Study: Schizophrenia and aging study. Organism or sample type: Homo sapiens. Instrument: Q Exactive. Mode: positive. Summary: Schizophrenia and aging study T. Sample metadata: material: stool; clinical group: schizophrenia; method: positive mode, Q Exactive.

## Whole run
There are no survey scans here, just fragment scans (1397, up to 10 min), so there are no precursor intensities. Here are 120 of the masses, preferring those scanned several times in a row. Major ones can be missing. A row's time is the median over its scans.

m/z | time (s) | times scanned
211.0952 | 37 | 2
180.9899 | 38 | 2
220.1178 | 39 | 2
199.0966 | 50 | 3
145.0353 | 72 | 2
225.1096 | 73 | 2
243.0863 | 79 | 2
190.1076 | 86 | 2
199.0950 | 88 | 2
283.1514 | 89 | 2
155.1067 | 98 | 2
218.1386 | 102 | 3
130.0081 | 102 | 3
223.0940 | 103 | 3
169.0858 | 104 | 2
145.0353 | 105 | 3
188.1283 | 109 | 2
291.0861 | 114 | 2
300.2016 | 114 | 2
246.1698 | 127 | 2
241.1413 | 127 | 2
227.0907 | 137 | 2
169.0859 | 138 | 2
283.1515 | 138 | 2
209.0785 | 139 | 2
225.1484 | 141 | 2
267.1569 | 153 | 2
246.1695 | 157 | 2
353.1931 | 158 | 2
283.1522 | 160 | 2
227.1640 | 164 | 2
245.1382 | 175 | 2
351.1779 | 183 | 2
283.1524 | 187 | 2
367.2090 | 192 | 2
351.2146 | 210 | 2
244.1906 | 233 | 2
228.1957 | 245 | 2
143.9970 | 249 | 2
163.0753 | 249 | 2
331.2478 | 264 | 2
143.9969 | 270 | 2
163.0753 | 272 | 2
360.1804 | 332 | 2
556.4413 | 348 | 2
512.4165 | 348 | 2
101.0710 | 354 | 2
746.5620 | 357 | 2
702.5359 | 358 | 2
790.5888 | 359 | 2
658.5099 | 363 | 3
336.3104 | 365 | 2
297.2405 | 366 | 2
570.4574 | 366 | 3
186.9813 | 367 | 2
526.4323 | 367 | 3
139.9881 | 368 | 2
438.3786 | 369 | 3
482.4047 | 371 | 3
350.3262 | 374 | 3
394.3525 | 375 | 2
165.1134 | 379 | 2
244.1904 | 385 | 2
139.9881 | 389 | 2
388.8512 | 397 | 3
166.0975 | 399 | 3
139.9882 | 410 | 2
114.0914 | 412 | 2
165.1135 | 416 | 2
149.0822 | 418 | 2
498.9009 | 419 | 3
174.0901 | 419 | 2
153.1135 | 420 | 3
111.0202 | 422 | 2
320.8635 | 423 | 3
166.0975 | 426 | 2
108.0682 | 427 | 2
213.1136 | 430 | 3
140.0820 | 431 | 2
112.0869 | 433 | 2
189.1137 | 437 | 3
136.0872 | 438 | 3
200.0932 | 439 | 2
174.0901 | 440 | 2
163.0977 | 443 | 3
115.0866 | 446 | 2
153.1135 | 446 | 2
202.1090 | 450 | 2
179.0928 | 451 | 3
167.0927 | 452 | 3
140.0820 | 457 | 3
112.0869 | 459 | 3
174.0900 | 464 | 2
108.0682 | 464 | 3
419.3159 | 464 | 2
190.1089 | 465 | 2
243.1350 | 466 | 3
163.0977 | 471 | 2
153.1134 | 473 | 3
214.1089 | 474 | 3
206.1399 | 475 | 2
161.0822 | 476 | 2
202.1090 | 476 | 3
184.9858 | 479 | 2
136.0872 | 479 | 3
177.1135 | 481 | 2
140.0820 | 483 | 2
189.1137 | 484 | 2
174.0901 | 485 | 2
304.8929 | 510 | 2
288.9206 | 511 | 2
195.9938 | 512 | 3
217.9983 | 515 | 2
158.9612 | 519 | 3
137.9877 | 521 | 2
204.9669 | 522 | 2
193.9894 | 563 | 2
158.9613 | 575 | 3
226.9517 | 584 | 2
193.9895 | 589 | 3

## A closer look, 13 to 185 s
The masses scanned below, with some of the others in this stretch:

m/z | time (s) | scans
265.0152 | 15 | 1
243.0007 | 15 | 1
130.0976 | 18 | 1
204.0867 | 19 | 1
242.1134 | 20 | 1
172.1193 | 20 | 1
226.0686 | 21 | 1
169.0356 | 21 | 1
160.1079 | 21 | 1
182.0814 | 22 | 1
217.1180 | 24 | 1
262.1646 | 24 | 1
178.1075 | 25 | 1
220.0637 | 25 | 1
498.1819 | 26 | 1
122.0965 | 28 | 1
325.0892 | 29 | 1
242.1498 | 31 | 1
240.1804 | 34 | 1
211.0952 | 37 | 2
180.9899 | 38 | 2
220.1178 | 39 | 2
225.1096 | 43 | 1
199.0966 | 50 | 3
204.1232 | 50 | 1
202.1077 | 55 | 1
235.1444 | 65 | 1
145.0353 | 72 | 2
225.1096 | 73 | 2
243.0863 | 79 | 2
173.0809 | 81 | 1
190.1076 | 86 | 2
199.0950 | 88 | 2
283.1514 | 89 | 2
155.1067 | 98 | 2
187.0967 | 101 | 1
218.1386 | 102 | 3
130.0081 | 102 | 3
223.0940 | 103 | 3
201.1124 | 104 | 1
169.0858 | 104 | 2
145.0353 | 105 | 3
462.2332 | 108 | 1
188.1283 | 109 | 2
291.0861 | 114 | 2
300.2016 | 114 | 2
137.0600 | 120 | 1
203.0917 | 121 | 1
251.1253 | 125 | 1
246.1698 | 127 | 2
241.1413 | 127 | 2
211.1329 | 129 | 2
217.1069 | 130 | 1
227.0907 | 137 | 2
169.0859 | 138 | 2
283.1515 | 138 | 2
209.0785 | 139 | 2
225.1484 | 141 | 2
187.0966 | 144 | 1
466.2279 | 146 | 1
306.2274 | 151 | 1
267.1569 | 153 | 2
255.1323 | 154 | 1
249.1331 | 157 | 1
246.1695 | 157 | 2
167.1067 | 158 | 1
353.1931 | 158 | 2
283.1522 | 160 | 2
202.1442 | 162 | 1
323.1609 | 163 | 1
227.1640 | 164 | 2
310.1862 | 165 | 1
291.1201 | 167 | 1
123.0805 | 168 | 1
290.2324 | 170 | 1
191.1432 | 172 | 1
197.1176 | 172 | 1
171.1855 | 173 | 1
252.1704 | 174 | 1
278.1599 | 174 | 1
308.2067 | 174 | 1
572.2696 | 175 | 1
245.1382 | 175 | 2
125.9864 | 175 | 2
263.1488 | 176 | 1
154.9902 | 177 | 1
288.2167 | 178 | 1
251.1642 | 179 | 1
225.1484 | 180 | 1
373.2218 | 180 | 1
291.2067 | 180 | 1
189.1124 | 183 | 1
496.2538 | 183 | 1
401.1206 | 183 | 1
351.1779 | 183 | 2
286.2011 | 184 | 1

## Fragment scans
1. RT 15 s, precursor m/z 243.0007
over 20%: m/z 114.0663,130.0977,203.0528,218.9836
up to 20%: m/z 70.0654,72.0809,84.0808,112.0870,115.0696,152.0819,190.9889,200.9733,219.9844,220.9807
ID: Likely inorganic or metal-containing ion. This scan alone may not settle the call. Confidence 0.78.

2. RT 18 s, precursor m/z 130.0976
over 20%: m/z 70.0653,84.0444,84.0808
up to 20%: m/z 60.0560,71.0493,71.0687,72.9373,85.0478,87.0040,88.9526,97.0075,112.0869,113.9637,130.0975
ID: The ion is C5H12N3O+. Confidence 0.98.
Assigned peaks: m/z 70.0653 C4H8N+ (CH4N2O lost); m/z 71.0493 C4H7O+ (CH5N3 lost); m/z 84.0444 C4H6NO+ (CH6N2 lost); m/z 112.0869 C5H10N3+ (H2O lost); m/z 130.0975 C5H12N3O+ precursor
Ranked candidates for C5H11N3O [M+H]+: 4-guanidinobutanal, N=C(N)NCCCC=O (0.24); 2-hydroxypyrrolidine-1-carboximidamide, N=C(N)N1CCCC1O (0.04); not listed (0.72)

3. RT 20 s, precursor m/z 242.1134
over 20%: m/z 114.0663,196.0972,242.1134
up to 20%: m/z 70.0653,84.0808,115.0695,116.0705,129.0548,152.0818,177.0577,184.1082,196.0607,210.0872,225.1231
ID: Likely formula C10H15N3O4 ([M+H]+, ion C10H16N3O4+). Confidence 0.72.
Assigned peaks: m/z 70.0653 C4H8N+ (C6H8N2O4 lost); m/z 114.0663 C4H8N3O+ (C6H8O3 lost); m/z 129.0548 C6H9O3+ (C4H7N3O lost); m/z 152.0818 C7H10N3O+ (C3H6O3 lost); m/z 184.1082 C8H14N3O2+ (C2H2O2 lost); m/z 196.0607 C9H10NO4+ (CH6N2 lost); m/z 210.0872 C9H12N3O3+ (CH4O lost); m/z 242.1134 C10H16N3O4+ precursor

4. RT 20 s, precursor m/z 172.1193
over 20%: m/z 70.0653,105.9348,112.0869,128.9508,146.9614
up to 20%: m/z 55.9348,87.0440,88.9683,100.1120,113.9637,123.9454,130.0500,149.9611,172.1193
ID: Likely formula C6H13N5O ([M+H]+, ion C6H14N5O+).

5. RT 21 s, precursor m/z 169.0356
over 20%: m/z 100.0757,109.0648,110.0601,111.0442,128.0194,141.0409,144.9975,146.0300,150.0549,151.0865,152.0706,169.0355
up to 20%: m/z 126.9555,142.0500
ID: Best ion formula, uncertain: C5H5N4O3+. The call may need more than this one scan. Some main peaks are unassigned, so the spectrum may be mixed.

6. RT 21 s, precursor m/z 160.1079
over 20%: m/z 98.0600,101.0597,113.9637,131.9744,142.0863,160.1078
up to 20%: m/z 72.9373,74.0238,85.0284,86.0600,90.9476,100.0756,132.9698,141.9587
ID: Best ion formula, uncertain: C6H14N3O2+. This ion alone may not settle the call. Some main peaks are unassigned, so the spectrum may be mixed.

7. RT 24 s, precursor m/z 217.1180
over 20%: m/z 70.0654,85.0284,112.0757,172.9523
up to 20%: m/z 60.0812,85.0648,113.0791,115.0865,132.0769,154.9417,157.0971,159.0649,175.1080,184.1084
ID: Formula C9H16N2O4, ion [M+H]+. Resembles 2,5-Bis(acetylamino)pentanoic acid (CC(=O)NCCCC(NC(C)=O)C(=O)O) but not peak for peak; possibly an isomer. (Organic acids and derivatives / Carboxylic acids and derivatives).
Assigned peaks: m/z 60.0812 C3H10N+ (C6H7NO4 lost); m/z 70.0654 C4H8N+ (C5H9NO4 lost); m/z 85.0284 C4H5O2+ (C5H12N2O2 lost); m/z 112.0757 C6H10NO+ (C3H7NO3 lost); m/z 115.0865 C5H11N2O+ (C4H6O3 lost); m/z 157.0971 C7H13N2O2+ (C2H4O2 lost); m/z 159.0649 C7H11O4+ (C2H6N2 lost); m/z 175.1080 C7H15N2O3+ (C2H2O lost)

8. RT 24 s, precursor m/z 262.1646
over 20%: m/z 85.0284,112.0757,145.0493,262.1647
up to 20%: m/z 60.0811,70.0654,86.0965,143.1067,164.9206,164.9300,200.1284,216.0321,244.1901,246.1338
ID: Lipid: CAR 5:0;O (C12H23NO5, [M+H]+).
Assigned peaks: m/z 60.0811 C3H10N+; m/z 70.0654 C4H8N+ (C8H16O5 lost); m/z 85.0284 C4H5O2+ (C8H19NO3 lost); m/z 86.0965 C5H12N+ (C7H12O5 lost); m/z 112.0757 C6H10NO+ (C6H14O4 lost); m/z 143.1067 C8H15O2+ (C4H9NO3 lost); m/z 145.0493 C6H9O4+ (C6H15NO lost); m/z 200.1284 C10H18NO3+ (C2H6O2 lost); m/z 246.1338 C11H20NO5+ (CH4 lost); m/z 262.1647 C12H24NO5+ precursor

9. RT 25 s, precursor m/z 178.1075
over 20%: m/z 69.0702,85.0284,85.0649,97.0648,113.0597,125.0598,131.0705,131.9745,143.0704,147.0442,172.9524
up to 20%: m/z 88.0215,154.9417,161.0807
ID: Likely formula C7H12O4 ([M+NH4]+, ion C7H16NO4+). Confidence 0.98.
Assigned peaks: m/z 69.0702 C5H9+ (C2H7NO4 lost); m/z 85.0284 C4H5O2+; m/z 85.0649 C5H9O+ (C2H7NO3 lost); m/z 97.0648 C6H9O+; m/z 113.0597 C6H9O2+; m/z 125.0598 C7H9O2+ (2 H2O + NH3 lost); m/z 131.0705 C6H11O3+ (CH5NO lost); m/z 143.0704 C7H11O3+ (H2O + NH3 lost); m/z 161.0807 C7H13O4+ (NH3 lost)

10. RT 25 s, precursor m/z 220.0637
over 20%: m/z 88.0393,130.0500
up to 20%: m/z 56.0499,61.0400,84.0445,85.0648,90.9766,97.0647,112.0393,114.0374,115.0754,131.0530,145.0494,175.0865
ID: Likely formula C8H13NO4S ([M+H]+, ion C8H14NO4S+). Confidence 0.94. Likely class: Carboxylic acids and derivatives.
Assigned peaks: m/z 84.0445 C4H6NO+ (C4H8O3S lost); m/z 88.0393 C3H6NO2+ (C5H8O2S lost); m/z 97.0647 C6H9O+ (C2H5NO3S lost); m/z 112.0393 C5H6NO2+ (C3H8O2S lost); m/z 115.0754 C6H11O2+ (C2H3NO2S lost); m/z 130.0500 C5H8NO3+ (C3H6OS lost)
Ranked candidates for C8H13NO4S [M+H]+: N-acetylalliin, C=CCS(=O)CC(NC(C)=O)C(=O)O (0.12); not listed (0.88)

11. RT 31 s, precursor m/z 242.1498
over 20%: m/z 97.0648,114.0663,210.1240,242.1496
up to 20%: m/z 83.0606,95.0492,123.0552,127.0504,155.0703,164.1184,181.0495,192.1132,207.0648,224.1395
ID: Likely formula C11H19N3O3 ([M+H]+, ion C11H20N3O3+). Confidence 0.81.
Assigned peaks: m/z 83.0606 C4H7N2+ (C7H13NO3 lost); m/z 95.0492 C6H7O+ (C5H13N3O2 lost); m/z 97.0648 C6H9O+ (C5H11N3O2 lost); m/z 114.0663 C4H8N3O+ (C7H12O2 lost); m/z 123.0552 C6H7N2O+ (C5H13NO2 lost); m/z 127.0504 C5H7N2O2+ (C6H13NO lost); m/z 155.0703 C8H11O3+ (C3H9N3 lost); m/z 164.1184 C9H14N3+ (C2H6O3 lost); m/z 192.1132 C10H14N3O+; m/z 210.1240 C10H16N3O2+ (CH4O lost); m/z 224.1395 C11H18N3O2+ (H2O lost); m/z 242.1496 C11H20N3O3+ precursor

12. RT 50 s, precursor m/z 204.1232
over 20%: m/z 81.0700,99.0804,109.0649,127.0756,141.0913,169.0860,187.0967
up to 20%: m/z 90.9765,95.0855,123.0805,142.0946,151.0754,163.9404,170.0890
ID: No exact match. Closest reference: gamma-Octanolactone, CCCCC1CCC(=O)O1 ([M+NH4]+ 160.1332), shifted by +43.9898 (+CO2). 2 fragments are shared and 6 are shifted. Formula C9H14O4, [M+NH4]+. The scaffold is a hypothesis.
Assigned peaks: m/z 81.0700 C6H9+ (C3H9NO4 lost); m/z 127.0756 C7H11O2+ (C2H7NO2 lost); m/z 141.0913 C8H13O2+ (CH5NO2 lost); m/z 151.0754 C9H11O2+ (2 H2O + NH3 lost); m/z 169.0860 C9H13O3+ (H2O + NH3 lost); m/z 187.0967 C9H15O4+ (NH3 lost)

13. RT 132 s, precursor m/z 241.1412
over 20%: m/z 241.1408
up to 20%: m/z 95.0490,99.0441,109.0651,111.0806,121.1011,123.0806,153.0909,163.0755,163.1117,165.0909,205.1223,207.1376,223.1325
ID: Likely formula C11H22O4 ([M+Na]+, ion C11H22NaO4+). This ion alone may not settle the call. Confidence 0.79.
Assigned peaks: m/z 95.0490 C6H7O+; m/z 99.0441 C5H7O2+; m/z 109.0651 C7H9O+; m/z 111.0806 C7H11O+; m/z 121.1011 C9H13+; m/z 123.0806 C8H11O+; m/z 153.0909 C9H13O2+; m/z 163.1117 C11H15O+; m/z 241.1408 C11H22NaO4+ precursor

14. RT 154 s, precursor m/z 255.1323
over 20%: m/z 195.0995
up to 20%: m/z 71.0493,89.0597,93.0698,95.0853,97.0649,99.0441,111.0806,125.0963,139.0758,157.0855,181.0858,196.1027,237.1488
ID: Fragments with one fitting formula: 125.0963 C8H13O+, 111.0806 C7H11O+, 99.0441 C5H7O2+, 95.0853 C7H11+, 89.0597 C4H9O2+, 71.0493 C4H7O+.

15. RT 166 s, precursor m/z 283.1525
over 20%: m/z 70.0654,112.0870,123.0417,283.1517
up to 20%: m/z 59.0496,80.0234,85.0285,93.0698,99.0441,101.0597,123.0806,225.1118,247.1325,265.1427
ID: Neutral losses: H2O to 265.1427, 2 H2O to 247.1325. Fragments with one fitting formula: 123.0806 C8H11O+, 112.0870 C5H10N3+, 101.0597 C5H9O2+, 99.0441 C5H7O2+, 93.0698 C7H9+, 85.0285 C4H5O2+, 70.0654 C4H8N+, 59.0496 C3H7O+.

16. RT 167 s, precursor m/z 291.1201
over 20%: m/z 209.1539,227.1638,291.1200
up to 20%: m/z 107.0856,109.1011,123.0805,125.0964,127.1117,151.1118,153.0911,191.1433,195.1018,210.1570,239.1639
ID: Likely formula C14H20O5 ([M+Na]+, ion C14H20NaO5+). Confidence 0.72.
Assigned peaks: m/z 107.0856 C8H11+ (C6H9NaO5 lost); m/z 109.1011 C8H13+ (C6H7NaO5 lost); m/z 123.0805 C8H11O+ (C6H9NaO4 lost); m/z 125.0964 C8H13O+ (C6H7NaO4 lost); m/z 127.1117 C8H15O+ (C6H5NaO4 lost); m/z 151.1118 C10H15O+ (C4H5NaO4 lost); m/z 153.0911 C9H13O2+ (C5H7NaO3 lost); m/z 195.1018 C11H15O3+ (C3H5NaO2 lost); m/z 291.1200 C14H20NaO5+ precursor

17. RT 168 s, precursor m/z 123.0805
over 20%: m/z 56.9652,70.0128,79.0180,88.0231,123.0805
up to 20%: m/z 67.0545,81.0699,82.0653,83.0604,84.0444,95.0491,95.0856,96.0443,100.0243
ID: Likely formula C8H10O ([M+H]+, ion C8H11O+).

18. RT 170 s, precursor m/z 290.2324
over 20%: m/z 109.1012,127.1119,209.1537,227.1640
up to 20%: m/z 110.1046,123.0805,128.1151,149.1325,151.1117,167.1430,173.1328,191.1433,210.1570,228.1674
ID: Likely formula C15H28O4 ([M+NH4]+, ion C15H32NO4+). Confidence 0.85.
Assigned peaks: m/z 109.1012 C8H13+; m/z 123.0805 C8H11O+; m/z 127.1119 C8H15O+ (C7H17NO3 lost); m/z 149.1325 C11H17+; m/z 151.1117 C10H15O+; m/z 173.1328 C13H17+; m/z 191.1433 C13H19O+; m/z 209.1537 C13H21O2+; m/z 227.1640 C13H23O3+

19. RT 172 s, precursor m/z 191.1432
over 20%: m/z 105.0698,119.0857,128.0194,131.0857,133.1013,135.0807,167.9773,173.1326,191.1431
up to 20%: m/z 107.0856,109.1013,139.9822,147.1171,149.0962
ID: The ion is C13H19O+. Confidence 1.00.
Assigned peaks: m/z 105.0698 C8H9+ (C5H10O lost); m/z 107.0856 C8H11+ (C5H8O lost); m/z 109.1013 C8H13+ (C5H6O lost); m/z 119.0857 C9H11+ (C4H8O lost); m/z 131.0857 C10H11+ (C3H8O lost); m/z 133.1013 C10H13+ (C3H6O lost); m/z 135.0807 C9H11O+ (C4H8 lost); m/z 147.1171 C11H15+ (C2H4O lost); m/z 149.0962 C10H13O+ (C3H6 lost); m/z 173.1326 C13H17+ (H2O lost); m/z 191.1431 C13H19O+ precursor

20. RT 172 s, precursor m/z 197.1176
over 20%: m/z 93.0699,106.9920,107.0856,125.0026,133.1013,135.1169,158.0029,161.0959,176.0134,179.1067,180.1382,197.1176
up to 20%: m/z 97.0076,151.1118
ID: [M+H]+ of C11H16O3, probably Loliolide, CC1(C)CC(O)CC2(C)OC(=O)C=C12. Confidence 0.74.
Assigned peaks: m/z 93.0699 C7H9+ (C4H8O3 lost); m/z 107.0856 C8H11+ (C3H6O3 lost); m/z 133.1013 C10H13+ (CH2O2 + H2O lost); m/z 135.1169 C10H15+ (CH2O3 lost); m/z 151.1118 C10H15O+ (CH2O2 lost); m/z 161.0959 C11H13O+ (2 H2O lost); m/z 179.1067 C11H15O2+ (H2O lost); m/z 197.1176 C11H17O3+ precursor
Ranked candidates for C11H16O3 [M+H]+: Loliolide, CC1(C)CC(O)CC2(C)OC(=O)C=C12 (0.74); not listed (0.26)

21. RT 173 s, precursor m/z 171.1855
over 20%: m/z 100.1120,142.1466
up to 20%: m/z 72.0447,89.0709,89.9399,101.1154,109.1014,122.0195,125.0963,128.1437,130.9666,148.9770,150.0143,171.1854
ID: Likely formula C10H22N2 ([M+H]+, ion C10H23N2+). This scan alone may not settle the call. Confidence 0.80.
Assigned peaks: m/z 100.1120 C6H14N+ (C4H9N lost); m/z 128.1437 C8H18N+ (C2H5N lost); m/z 171.1854 C10H23N2+ precursor

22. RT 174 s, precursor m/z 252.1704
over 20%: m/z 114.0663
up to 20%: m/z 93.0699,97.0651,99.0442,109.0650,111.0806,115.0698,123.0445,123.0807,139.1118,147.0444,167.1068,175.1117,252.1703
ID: Fragments with one fitting formula: 139.1118 C9H15O+, 114.0663 C4H8N3O+, 109.0650 C7H9O+. Candidate ion formulas, none certain: C13H22N3O2+, score 0.44.

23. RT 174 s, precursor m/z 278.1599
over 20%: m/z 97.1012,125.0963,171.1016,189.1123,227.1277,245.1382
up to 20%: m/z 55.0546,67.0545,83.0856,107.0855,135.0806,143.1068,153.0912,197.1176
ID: Best ion formula, uncertain: C12H24NO6+.

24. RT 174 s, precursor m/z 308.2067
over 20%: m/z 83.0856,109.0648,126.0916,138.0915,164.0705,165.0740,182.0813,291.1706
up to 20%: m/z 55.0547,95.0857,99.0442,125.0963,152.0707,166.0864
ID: Best ion formula, uncertain: C14H30NO6+. This scan alone may not settle the call. Confidence 0.71.
Assigned peaks: m/z 55.0547 C4H7+; m/z 83.0856 C6H11+; m/z 95.0857 C7H11+; m/z 99.0442 C5H7O2+; m/z 109.0648 C7H9O+; m/z 125.0963 C8H13O+; m/z 126.0916 C7H12NO+; m/z 138.0915 C8H12NO+; m/z 152.0707 C8H10NO2+; m/z 164.0705 C9H10NO2+; m/z 166.0864 C9H12NO2+

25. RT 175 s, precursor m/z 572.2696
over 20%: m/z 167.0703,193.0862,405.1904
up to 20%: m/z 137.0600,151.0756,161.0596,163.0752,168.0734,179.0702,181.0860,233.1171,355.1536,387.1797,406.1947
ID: [M+NH4]+ of C27H38O12; a weak lead is Ssioriside, COc1cc(CC(CO)C(COC2OCC(O)C(O)C2O)Cc2cc(OC)c(O)c(OC)c2)cc(OC)c1O or something close to it. Confidence 0.69. Likely class: Lignan glycosides.
Assigned peaks: m/z 137.0600 C8H9O2+; m/z 151.0756 C9H11O2+; m/z 161.0596 C10H9O2+; m/z 163.0752 C10H11O2+; m/z 167.0703 C9H11O3+; m/z 179.0702 C10H11O3+; m/z 181.0860 C10H13O3+; m/z 193.0862 C11H13O3+; m/z 233.1171 C14H17O3+; m/z 405.1904 C22H29O7+ (C5H13NO5 lost)

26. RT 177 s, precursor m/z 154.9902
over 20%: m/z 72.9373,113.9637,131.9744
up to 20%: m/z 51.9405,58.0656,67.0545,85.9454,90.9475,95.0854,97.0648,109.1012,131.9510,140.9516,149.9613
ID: Likely inorganic or metal-containing ion. Confidence 0.80.

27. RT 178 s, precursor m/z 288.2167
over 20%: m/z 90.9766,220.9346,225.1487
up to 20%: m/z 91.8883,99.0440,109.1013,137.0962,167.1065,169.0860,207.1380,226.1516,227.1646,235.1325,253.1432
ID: Best ion formula, uncertain: C15H30NO4+. This scan alone may not settle the call. Some main peaks are unassigned, so the spectrum may be mixed.

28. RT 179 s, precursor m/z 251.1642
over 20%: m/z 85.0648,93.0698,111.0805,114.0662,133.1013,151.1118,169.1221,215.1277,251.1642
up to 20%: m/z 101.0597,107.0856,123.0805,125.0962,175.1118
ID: The ion is C15H23O3+. Confidence 1.00.
Assigned peaks: m/z 85.0648 C5H9O+ (C10H14O2 lost); m/z 93.0698 C7H9+ (C8H14O3 lost); m/z 101.0597 C5H9O2+ (C10H14O lost); m/z 107.0856 C8H11+ (C7H12O3 lost); m/z 111.0805 C7H11O+ (C8H12O2 lost); m/z 123.0805 C8H11O+ (C7H12O2 lost); m/z 125.0962 C8H13O+ (C7H10O2 lost); m/z 133.1013 C10H13+ (C5H10O3 lost); m/z 151.1118 C10H15O+ (C5H8O2 lost); m/z 169.1221 C10H17O2+ (C5H6O lost); m/z 175.1118 C12H15O+ (C3H8O2 lost); m/z 251.1642 C15H23O3+ precursor

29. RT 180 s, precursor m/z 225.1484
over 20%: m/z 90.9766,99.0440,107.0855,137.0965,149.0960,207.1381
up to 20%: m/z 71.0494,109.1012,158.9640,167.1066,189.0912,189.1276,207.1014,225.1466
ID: Likely formula C13H20O3 ([M+H]+, ion C13H21O3+). Confidence 0.87.
Assigned peaks: m/z 71.0494 C4H7O+ (C9H14O2 lost); m/z 99.0440 C5H7O2+ (C8H14O lost); m/z 107.0855 C8H11+ (C5H10O3 lost); m/z 109.1012 C8H13+ (C5H8O3 lost); m/z 137.0965 C9H13O+ (C4H8O2 lost); m/z 149.0960 C10H13O+ (C3H8O2 lost); m/z 167.1066 C10H15O2+ (C3H6O lost); m/z 189.1276 C13H17O+ (2 H2O lost); m/z 207.1381 C13H19O2+ (H2O lost); m/z 225.1466 C13H21O3+ precursor

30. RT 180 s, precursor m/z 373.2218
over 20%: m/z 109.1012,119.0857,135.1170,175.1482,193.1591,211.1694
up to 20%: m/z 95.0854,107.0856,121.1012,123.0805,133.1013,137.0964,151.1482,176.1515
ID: Likely formula C19H32O7 ([M+H]+, ion C19H33O7+). Confidence 0.98.
Assigned peaks: m/z 95.0854 C7H11+; m/z 107.0856 C8H11+; m/z 109.1012 C8H13+; m/z 119.0857 C9H11+; m/z 121.1012 C9H13+; m/z 123.0805 C8H11O+; m/z 133.1013 C10H13+; m/z 135.1170 C10H15+; m/z 137.0964 C9H13O+; m/z 151.1482 C11H19+; m/z 175.1482 C13H19+ (C6H14O7 lost); m/z 193.1591 C13H21O+ (C6H12O6 lost); m/z 211.1694 C13H23O2+ (C6H10O5 lost)
Ranked candidates for C19H32O7 [M+H]+: CC1=CC(=O)CC(C)(C)C1CCC(C)OC1OC(CO)C(O)C(O)C1O (0.12); not listed (0.88)

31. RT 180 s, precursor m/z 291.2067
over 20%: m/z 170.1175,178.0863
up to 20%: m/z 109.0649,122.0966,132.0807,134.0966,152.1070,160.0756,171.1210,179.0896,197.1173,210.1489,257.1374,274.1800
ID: Best ion formula, uncertain: C17H27N2O2+. Confidence 0.81.
Assigned peaks: m/z 152.1070 C9H14NO+ (C8H13NO lost); m/z 170.1175 C9H16NO2+ (C8H11N lost); m/z 178.0863 C10H12NO2+ (C7H15N lost); m/z 210.1489 C12H20NO2+ (C5H7N lost)

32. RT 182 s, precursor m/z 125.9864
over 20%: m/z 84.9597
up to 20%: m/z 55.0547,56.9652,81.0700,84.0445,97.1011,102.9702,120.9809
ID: Reads as calcium adduct ion (CaC3H4NO2+). Confidence 0.65.

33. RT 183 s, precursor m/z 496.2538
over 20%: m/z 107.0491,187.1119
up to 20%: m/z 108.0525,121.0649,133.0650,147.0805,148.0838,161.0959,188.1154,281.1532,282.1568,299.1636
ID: [M+NH4]+ of C25H34O9; a weak lead is OCC1OC(OC(CCc2ccc(O)cc2)CC(O)CCc2ccc(O)cc2)C(O)C(O)C1O or something close to it. Confidence 0.52.
Assigned peaks: m/z 107.0491 C7H7O+; m/z 133.0650 C9H9O+; m/z 147.0805 C10H11O+; m/z 187.1119 C13H15O+

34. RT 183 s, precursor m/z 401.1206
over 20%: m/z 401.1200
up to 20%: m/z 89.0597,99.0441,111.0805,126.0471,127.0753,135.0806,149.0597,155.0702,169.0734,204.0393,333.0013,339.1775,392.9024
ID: Best ion formula, uncertain: C19H22NaO8+. Confidence 0.81.
Assigned peaks: m/z 89.0597 C4H9O2+; m/z 99.0441 C5H7O2+; m/z 111.0805 C7H11O+; m/z 126.0471 C10H6+•; m/z 127.0753 C7H11O2+; m/z 135.0806 C9H11O+; m/z 149.0597 C9H9O2+; m/z 155.0702 C8H11O3+; m/z 204.0393 C9H9NaO4+•; m/z 401.1200 C19H22NaO8+ precursor

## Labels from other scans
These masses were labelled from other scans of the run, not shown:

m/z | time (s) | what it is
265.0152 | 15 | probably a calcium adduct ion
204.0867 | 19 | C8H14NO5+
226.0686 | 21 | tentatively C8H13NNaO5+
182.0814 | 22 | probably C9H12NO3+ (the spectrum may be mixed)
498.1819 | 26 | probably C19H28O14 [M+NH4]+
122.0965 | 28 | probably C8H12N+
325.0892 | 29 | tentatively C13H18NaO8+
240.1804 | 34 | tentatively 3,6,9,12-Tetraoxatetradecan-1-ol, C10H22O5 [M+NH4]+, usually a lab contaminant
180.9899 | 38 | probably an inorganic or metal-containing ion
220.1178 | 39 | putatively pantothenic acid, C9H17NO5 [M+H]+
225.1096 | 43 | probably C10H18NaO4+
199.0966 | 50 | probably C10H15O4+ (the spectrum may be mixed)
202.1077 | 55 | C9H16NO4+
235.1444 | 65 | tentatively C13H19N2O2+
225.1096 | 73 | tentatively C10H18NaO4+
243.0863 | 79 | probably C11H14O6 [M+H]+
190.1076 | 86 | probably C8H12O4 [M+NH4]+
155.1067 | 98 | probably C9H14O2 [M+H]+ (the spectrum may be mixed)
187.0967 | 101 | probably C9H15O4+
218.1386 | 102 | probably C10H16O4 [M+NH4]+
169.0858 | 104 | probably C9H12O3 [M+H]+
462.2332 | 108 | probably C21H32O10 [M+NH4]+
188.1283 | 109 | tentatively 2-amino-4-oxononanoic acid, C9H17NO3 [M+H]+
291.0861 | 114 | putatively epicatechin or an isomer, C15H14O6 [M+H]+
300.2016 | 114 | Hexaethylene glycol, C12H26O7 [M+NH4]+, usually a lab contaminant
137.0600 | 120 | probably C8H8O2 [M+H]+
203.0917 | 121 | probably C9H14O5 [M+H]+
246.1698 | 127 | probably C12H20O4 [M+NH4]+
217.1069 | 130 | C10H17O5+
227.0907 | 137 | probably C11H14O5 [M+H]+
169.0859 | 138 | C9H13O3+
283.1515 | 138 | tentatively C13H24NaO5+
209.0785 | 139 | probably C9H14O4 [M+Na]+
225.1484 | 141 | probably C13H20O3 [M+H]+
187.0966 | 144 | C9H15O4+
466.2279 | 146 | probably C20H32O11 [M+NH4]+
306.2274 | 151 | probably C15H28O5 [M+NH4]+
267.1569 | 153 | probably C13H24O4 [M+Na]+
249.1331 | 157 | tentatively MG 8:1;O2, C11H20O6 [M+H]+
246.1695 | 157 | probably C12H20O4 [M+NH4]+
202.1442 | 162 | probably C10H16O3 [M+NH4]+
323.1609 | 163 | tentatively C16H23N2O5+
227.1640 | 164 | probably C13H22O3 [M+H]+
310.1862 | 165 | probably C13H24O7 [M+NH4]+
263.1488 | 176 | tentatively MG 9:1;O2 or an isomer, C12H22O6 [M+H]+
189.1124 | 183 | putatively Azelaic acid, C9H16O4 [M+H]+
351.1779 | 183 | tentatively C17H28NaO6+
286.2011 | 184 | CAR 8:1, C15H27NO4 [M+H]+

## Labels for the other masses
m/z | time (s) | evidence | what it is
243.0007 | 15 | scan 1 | probably an inorganic or metal-containing ion
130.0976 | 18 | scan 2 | C5H12N3O+
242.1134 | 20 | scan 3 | probably C10H15N3O4 [M+H]+
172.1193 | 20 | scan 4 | probably C6H13N5O [M+H]+
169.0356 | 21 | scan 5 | tentatively C5H5N4O3+ (the spectrum may be mixed)
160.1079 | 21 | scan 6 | tentatively C6H14N3O2+ (the spectrum may be mixed)
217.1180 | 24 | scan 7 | tentatively 2,5-Bis(acetylamino)pentanoic acid or an isomer, C9H16N2O4 [M+H]+
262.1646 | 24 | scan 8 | CAR 5:0;O, C12H23NO5 [M+H]+
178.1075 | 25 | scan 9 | probably C7H12O4 [M+NH4]+
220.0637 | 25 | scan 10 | probably C8H13NO4S [M+H]+
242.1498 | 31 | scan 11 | probably C11H19N3O3 [M+H]+
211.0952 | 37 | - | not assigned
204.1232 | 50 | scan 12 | probably C9H14O4 [M+NH4]+
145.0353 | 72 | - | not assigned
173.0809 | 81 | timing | probably [M+H]+ of the molecule that gives 190.1076 (C8H12O4)
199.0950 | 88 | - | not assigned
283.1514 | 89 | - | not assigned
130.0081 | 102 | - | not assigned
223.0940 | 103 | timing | probably [M+Na]+ of the molecule that gives 218.1386 (C10H16O4)
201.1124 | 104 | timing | probably [M+H]+ of the molecule that gives 218.1386 (C10H16O4)
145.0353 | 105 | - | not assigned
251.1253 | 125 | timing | probably [M+Na]+ of the molecule that gives 246.1698 (C12H20O4)
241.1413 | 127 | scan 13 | probably C11H22O4 [M+Na]+
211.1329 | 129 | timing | probably [M+H-H2O]+ of the molecule that gives 246.1698 (C12H20O4)
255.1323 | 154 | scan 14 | not assigned
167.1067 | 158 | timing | probably [M+H-H2O]+ of the molecule that gives 202.1442 (C10H16O3)
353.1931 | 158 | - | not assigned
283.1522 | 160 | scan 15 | not assigned
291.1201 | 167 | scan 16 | probably C14H20O5 [M+Na]+
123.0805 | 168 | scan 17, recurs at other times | probably C8H10O [M+H]+ (perhaps background, or a peak's tail)
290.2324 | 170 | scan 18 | probably C15H28O4 [M+NH4]+
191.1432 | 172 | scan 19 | C13H19O+
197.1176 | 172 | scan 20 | likely Loliolide, C11H16O3 [M+H]+
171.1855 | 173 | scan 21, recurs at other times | probably C10H22N2 [M+H]+ (perhaps background, or a peak's tail)
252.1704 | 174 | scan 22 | not assigned
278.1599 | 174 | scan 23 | tentatively C12H24NO6+
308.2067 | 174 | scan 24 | tentatively C14H30NO6+
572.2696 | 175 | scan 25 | tentatively Ssioriside or an isomer, C27H38O12 [M+NH4]+
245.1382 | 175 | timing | probably [M+H-H2O]+ of the molecule that gives 263.1488 (tentatively MG 9:1;O2 or an isomer)
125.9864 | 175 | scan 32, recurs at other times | probably a calcium adduct ion (perhaps background, or a peak's tail)
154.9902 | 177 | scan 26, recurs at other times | probably an inorganic or metal-containing ion (perhaps background, or a peak's tail)
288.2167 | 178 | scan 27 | tentatively C15H30NO4+ (the spectrum may be mixed)
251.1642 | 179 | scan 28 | C15H23O3+
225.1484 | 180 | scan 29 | probably C13H20O3 [M+H]+
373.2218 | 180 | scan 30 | probably C19H32O7 [M+H]+
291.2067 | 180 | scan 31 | tentatively C17H27N2O2+
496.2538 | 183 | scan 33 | tentatively OCC1OC(OC(CCc2ccc(O)cc2)CC(O)CCc2ccc(O)cc2)C(O)C(O)C1O or an isomer, C25H34O9 [M+NH4]+
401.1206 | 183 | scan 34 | tentatively C19H22NaO8+

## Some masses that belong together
- At 86 s, 2 masses probably come from one molecule, C8H12O4: 190.1076 [M+NH4]+ and 173.0809 [M+H]+.
- At 102 s, 3 masses probably come from one molecule, C10H16O4: 218.1386 [M+NH4]+, 201.1124 [M+H]+ and 223.0940 [M+Na]+.
- At 127 s, 3 masses probably come from one molecule, C12H20O4: 246.1698 [M+NH4]+, 251.1253 [M+Na]+ and 211.1329 [M+H-H2O]+.
- At 162 s, 2 masses probably come from one molecule, C10H16O3: 202.1442 [M+NH4]+ and 167.1067 [M+H-H2O]+.
- At 176 s, 2 masses probably come from one molecule, tentatively MG 9:1;O2 or an isomer (C12H22O6): 263.1488 [M+H]+ and 245.1382 [M+H-H2O]+.